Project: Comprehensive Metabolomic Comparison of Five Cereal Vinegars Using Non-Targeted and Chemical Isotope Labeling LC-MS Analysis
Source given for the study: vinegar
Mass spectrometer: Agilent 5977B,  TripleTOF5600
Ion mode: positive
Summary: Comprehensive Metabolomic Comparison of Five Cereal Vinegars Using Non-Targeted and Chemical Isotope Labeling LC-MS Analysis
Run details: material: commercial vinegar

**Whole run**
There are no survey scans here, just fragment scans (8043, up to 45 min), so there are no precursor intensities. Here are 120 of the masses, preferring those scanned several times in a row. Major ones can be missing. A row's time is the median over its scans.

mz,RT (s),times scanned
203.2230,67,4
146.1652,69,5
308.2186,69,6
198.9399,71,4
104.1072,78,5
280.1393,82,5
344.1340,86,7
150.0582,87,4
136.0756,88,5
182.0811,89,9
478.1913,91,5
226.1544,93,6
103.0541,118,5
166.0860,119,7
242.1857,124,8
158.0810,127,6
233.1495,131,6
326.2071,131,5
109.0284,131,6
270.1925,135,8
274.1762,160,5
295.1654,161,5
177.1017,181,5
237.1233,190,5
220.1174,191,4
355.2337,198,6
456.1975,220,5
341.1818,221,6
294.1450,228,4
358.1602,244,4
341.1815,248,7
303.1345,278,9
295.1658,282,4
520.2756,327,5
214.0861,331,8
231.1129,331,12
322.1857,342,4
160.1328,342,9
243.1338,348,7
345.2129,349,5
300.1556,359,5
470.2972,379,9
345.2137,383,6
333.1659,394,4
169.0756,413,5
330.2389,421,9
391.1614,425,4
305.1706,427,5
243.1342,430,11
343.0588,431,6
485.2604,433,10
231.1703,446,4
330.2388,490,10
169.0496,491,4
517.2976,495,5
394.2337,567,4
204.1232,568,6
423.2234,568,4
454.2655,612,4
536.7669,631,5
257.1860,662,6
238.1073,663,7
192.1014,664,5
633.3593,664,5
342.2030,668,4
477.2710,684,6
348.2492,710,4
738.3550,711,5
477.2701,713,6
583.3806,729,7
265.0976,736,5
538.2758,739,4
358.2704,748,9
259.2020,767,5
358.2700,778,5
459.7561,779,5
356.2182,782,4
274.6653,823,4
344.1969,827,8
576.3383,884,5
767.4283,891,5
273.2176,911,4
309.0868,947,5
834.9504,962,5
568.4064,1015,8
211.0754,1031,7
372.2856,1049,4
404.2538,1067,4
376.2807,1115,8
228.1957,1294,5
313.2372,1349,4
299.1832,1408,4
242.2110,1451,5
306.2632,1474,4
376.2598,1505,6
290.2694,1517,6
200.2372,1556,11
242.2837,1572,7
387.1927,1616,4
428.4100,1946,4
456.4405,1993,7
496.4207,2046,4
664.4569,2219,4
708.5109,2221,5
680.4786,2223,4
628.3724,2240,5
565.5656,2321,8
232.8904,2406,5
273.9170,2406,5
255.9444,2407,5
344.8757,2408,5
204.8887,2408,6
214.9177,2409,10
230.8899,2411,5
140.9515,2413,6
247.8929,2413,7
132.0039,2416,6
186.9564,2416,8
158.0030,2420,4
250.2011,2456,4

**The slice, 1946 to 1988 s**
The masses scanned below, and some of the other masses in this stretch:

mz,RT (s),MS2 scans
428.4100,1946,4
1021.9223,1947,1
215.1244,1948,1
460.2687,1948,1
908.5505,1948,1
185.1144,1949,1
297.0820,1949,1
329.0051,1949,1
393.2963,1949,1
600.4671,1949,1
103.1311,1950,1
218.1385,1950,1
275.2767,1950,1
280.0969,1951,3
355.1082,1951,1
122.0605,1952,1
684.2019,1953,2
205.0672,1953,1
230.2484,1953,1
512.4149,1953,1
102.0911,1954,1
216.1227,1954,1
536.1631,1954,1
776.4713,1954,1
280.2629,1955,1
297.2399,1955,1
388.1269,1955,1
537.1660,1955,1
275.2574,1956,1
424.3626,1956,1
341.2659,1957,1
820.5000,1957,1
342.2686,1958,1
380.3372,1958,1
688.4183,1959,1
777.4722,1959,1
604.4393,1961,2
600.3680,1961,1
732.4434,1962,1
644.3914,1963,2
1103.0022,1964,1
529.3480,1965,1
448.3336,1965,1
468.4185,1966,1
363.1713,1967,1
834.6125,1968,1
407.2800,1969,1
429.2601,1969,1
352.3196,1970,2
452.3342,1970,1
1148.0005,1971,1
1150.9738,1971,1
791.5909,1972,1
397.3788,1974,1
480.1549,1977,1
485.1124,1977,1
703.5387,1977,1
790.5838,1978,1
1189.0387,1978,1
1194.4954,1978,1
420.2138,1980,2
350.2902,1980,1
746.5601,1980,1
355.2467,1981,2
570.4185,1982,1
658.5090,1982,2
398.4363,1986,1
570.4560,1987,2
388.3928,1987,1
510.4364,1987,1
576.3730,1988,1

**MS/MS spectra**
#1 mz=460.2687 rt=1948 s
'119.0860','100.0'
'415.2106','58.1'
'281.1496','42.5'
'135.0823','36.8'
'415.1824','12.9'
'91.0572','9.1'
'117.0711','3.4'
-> Tentative composition C27H34N5O2+. A better scan would help confirm this.

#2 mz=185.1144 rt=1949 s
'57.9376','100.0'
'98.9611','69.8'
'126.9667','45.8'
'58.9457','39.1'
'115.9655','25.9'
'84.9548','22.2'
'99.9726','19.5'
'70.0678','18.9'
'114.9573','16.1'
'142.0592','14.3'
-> Reads as inorganic or metal-containing ion. Estimated probability 0.80.

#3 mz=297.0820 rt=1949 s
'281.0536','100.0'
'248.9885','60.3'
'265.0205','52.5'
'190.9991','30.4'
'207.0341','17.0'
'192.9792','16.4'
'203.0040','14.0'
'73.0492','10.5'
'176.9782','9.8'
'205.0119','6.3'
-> Reads as siloxane background ion. Estimated probability 0.95.

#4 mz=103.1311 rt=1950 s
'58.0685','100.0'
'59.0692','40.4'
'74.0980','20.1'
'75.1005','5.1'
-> Tentative composition C6H16N+. The selected precursor is its M+1 isotope peak.

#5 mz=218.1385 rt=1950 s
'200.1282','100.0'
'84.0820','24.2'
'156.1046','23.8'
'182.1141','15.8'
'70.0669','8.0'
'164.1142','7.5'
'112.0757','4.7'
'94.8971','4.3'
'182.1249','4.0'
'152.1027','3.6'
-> Tentative composition C10H20NO4+. Another ion of the same compound would help confirm this. Estimated probability 0.84.
Fragment ions: 112.0757 C6H10NO+ | 200.1282 C10H18NO3+ (loss of H2O)

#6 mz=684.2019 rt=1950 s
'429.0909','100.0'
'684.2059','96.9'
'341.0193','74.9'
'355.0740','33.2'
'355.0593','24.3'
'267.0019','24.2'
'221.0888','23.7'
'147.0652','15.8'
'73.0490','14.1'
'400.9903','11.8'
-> Reads as siloxane background ion. Estimated probability 0.95.

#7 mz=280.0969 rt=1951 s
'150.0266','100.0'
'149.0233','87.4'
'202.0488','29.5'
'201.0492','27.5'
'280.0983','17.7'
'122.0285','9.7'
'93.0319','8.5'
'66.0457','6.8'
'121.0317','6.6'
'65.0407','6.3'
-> Tentative composition C17H14NO3+.

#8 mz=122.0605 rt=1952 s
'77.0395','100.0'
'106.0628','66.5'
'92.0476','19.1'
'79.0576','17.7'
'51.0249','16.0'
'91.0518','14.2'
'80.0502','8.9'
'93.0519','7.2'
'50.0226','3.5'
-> Neutral losses: CH3NO to 77.0395. Low-mass fragments fit 80.0502 C5H6N+, 77.0395 C6H5+.

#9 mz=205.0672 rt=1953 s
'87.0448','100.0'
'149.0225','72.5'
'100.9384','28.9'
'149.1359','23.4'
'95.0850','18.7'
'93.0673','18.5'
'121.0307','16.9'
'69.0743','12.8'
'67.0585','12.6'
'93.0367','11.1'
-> Unknown.

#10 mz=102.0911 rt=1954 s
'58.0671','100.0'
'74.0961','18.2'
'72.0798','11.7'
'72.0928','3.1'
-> Tentative composition C5H12NO+. This spectrum alone may not be enough to confirm it. Some main peaks are unassigned, so the spectrum may be mixed.

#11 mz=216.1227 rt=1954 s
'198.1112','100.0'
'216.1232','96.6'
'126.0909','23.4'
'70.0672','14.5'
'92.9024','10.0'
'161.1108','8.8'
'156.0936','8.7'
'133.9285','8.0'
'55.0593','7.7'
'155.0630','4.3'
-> The ion is C10H18NO4+. A better scan would help confirm this.

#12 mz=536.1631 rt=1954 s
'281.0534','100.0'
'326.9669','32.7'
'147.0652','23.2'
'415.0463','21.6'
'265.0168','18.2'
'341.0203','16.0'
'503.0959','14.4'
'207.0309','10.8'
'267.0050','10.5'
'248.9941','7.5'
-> Reads as siloxane background ion. Estimated probability 0.95.

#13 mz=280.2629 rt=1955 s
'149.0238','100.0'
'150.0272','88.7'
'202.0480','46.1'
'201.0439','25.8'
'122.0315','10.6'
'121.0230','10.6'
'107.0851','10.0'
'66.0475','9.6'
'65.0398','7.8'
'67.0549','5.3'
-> Low-mass fragments fit 107.0851 C8H11+, 67.0549 C5H7+.

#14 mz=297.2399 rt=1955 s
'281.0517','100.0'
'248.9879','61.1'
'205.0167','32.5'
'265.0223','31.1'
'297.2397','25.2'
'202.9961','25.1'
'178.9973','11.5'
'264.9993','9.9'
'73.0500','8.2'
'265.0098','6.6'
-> Reads as siloxane background ion. Estimated probability 0.95.

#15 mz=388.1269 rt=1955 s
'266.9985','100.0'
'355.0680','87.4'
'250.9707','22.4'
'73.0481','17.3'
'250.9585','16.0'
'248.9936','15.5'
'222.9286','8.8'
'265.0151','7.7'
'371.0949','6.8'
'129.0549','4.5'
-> Reads as siloxane background ion. Estimated probability 0.95.

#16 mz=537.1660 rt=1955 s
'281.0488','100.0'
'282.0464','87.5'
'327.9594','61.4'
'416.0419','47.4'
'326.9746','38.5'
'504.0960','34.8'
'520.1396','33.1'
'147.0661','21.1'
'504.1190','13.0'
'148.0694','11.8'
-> Reads as siloxane background ion. Estimated probability 0.95.

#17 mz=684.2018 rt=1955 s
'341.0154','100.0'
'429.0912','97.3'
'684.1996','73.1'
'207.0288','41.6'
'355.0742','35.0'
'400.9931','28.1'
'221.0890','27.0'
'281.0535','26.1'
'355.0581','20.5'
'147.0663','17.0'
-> Reads as siloxane background ion. Estimated probability 0.95.

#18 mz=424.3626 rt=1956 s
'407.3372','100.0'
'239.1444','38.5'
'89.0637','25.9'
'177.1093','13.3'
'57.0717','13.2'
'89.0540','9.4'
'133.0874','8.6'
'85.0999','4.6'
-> Tentative composition C22H50NO6+. This spectrum alone may not be enough to confirm it. Estimated probability 0.71.
Fragment ions: 407.3372 C22H47O6+ (loss of NH3)
Possible structures for C22H46O6 [M+NH4]+ (probability): Laureth-5, CCCCCCCCCCCCOCCOCCOCCOCCOCCO: 0.48 | not listed: 0.52

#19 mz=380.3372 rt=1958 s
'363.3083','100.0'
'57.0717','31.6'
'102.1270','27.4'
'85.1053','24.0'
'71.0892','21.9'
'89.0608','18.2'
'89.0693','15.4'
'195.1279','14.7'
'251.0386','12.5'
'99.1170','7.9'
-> Tentative composition C20H46NO5+.

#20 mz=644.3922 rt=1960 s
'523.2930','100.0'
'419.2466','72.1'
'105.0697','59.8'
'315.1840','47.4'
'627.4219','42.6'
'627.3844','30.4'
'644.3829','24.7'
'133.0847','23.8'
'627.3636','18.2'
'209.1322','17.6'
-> Low-mass fragments fit 105.0697 C8H9+.

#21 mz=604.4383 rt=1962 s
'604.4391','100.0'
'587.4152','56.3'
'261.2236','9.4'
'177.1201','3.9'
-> Tentative composition C31H59N5NaO5+. Estimated probability 0.52.
Fragment ions: 587.4152 C31H56N4NaO5+ (loss of NH3) | 604.4391 C31H59N5NaO5+ (precursor)

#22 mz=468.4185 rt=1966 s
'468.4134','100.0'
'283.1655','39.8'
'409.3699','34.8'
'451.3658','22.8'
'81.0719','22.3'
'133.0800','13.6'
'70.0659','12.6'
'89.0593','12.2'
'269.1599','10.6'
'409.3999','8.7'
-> Low-mass fragments fit 89.0593 C4H9O2+, 70.0659 C4H8N+.

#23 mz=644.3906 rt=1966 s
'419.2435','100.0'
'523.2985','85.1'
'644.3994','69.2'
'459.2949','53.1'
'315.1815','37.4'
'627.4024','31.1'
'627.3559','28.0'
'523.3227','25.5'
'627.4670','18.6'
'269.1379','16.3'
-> Unknown.

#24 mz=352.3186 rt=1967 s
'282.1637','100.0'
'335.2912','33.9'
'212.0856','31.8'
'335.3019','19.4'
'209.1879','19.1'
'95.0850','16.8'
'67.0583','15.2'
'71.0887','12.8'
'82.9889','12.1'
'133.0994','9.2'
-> Tentative composition C22H42NO2+. A better scan would help confirm this.

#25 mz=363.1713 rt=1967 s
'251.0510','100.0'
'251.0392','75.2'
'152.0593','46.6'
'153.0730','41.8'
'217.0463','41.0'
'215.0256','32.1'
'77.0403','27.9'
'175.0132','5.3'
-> Tentatively 2-Ethylhexyl diphenyl phosphate, CCCCC(CC)COP(=O)(Oc1ccccc1)Oc1ccccc1 (C20H27O4P, [M+H]+). Some main peaks are unassigned, so the spectrum may be mixed.

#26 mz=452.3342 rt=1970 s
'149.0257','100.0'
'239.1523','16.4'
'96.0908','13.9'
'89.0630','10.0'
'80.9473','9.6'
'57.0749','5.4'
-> Ion C26H46NO5+, likely [M+NH4]+ of C26H42O5; structure open.

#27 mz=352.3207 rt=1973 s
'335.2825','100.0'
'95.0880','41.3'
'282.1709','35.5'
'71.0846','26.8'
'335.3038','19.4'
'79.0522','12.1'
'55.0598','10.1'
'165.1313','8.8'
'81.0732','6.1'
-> Tentative composition C22H42NO2+.

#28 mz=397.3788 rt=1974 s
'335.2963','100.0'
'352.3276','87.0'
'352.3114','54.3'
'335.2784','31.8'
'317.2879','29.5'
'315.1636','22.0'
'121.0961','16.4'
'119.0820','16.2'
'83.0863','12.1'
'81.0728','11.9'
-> Low-mass fragments fit 83.0863 C6H11+.

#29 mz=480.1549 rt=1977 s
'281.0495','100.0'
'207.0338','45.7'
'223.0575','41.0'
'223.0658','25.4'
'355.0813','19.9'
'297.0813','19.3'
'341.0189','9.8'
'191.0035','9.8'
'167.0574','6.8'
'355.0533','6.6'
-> Reads as siloxane background ion. Estimated probability 0.95.

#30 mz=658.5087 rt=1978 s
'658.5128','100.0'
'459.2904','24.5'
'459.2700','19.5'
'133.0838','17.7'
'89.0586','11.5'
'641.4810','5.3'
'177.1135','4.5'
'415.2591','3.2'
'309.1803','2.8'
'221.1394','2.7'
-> Tentative composition C33H72NO11+. A better scan would help confirm this.

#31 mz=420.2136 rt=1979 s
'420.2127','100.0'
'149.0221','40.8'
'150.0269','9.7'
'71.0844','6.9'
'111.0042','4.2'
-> Tentatively Diethylamino hydroxybenzoyl hexyl benzoate, CCCCCCOC(=O)c1ccccc1C(=O)c1ccc(N(CC)CC)cc1O (C24H31NO4, [M+Na]+). A better scan would help confirm this. Estimated probability 0.65.
Fragment ions: 149.0221 C6H6NaO3+ | 420.2127 C24H31NNaO4+ (precursor)
Possible structures for C24H31NO4 [M+Na]+ (probability): Diethylamino hydroxybenzoyl hexyl benzoate, CCCCCCOC(=O)c1ccccc1C(=O)c1ccc(N(CC)CC)cc1O: 0.65 | not listed: 0.35

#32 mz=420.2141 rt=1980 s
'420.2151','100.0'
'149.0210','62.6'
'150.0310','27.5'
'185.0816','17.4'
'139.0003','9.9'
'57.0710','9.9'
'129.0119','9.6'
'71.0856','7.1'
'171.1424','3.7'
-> Tentatively Diethylamino hydroxybenzoyl hexyl benzoate, CCCCCCOC(=O)c1ccccc1C(=O)c1ccc(N(CC)CC)cc1O (C24H31NO4, [M+Na]+). A better scan would help confirm this. Estimated probability 0.65.
Fragment ions: 71.0856 C5H11+ | 139.0003 C4H4NaO4+ | 149.0210 C6H6NaO3+ | 150.0310 C9H5NNa+ | 185.0816 C9H13O4+ | 420.2151 C24H31NNaO4+ (precursor)
Possible structures for C24H31NO4 [M+Na]+ (probability): Diethylamino hydroxybenzoyl hexyl benzoate, CCCCCCOC(=O)c1ccccc1C(=O)c1ccc(N(CC)CC)cc1O: 0.65 | not listed: 0.35

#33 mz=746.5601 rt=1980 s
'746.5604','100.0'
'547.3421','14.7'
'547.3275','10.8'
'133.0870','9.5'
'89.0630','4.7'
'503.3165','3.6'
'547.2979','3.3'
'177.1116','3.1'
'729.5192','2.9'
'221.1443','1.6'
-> Tentative composition C37H80NO13+. A better scan would help confirm this.

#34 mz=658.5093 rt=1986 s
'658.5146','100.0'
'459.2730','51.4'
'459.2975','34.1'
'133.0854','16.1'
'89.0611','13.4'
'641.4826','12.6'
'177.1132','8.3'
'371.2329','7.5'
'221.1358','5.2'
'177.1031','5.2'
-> Ion C33H72NO11+, likely [M+NH4]+ of C33H68O11; structure open.

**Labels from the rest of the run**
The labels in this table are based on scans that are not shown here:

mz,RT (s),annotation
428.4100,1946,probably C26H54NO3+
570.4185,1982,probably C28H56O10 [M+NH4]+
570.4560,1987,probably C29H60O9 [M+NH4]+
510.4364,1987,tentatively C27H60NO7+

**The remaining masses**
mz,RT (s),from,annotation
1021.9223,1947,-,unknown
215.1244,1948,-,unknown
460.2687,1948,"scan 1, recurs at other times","tentatively C27H34N5O2+ (perhaps background, or a peak's tail)"
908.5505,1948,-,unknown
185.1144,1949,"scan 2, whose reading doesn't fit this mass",unknown
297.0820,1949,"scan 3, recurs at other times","probably a siloxane background ion (perhaps background, or a peak's tail)"
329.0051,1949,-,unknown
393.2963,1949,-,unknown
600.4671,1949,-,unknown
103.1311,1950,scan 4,perhaps an isotope peak of C6H16N+
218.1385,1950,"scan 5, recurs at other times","tentatively C10H20NO4+ (perhaps background, or a peak's tail)"
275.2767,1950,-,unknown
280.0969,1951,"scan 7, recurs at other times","tentatively C17H14NO3+ (perhaps background, or a peak's tail)"
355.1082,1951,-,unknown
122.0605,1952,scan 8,unknown
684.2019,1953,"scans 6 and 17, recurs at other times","probably a siloxane background ion (perhaps background, or a peak's tail)"
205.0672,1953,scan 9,unknown
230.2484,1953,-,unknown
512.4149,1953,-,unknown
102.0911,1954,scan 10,tentatively C5H12NO+ (the spectrum may be mixed)
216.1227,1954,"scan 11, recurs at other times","probably C10H18NO4+ (perhaps background, or a peak's tail)"
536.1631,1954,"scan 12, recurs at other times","probably a siloxane background ion (perhaps background, or a peak's tail)"
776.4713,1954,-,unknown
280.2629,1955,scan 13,unknown
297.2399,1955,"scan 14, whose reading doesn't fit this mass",unknown
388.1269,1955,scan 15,probably a siloxane background ion
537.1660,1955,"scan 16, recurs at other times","probably a siloxane background ion (perhaps background, or a peak's tail)"
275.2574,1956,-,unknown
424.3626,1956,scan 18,tentatively C22H50NO6+
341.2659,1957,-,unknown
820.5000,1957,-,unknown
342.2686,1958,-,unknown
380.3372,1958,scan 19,tentatively C20H46NO5+
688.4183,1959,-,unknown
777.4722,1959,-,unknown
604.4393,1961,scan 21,tentatively C31H59N5NaO5+
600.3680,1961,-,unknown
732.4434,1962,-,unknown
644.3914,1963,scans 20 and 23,unknown
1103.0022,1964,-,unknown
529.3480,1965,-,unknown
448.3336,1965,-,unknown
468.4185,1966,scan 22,unknown
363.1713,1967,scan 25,"tentatively 2-Ethylhexyl diphenyl phosphate, C20H27O4P [M+H]+ (the spectrum may be mixed), usually a lab contaminant"
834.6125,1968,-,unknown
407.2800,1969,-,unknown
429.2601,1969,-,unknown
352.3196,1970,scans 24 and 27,tentatively C22H42NO2+
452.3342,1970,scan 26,probably C26H42O5 [M+NH4]+
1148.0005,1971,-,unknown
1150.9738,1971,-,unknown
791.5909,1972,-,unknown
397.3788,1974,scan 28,unknown
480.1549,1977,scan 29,probably a siloxane background ion
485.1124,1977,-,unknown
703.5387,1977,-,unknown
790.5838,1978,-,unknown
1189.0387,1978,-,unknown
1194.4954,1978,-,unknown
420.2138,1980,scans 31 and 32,"tentatively Diethylamino hydroxybenzoyl hexyl benzoate, C24H31NO4 [M+Na]+"
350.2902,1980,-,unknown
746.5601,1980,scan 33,tentatively C37H80NO13+
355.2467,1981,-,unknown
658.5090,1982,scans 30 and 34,probably C33H68O11 [M+NH4]+
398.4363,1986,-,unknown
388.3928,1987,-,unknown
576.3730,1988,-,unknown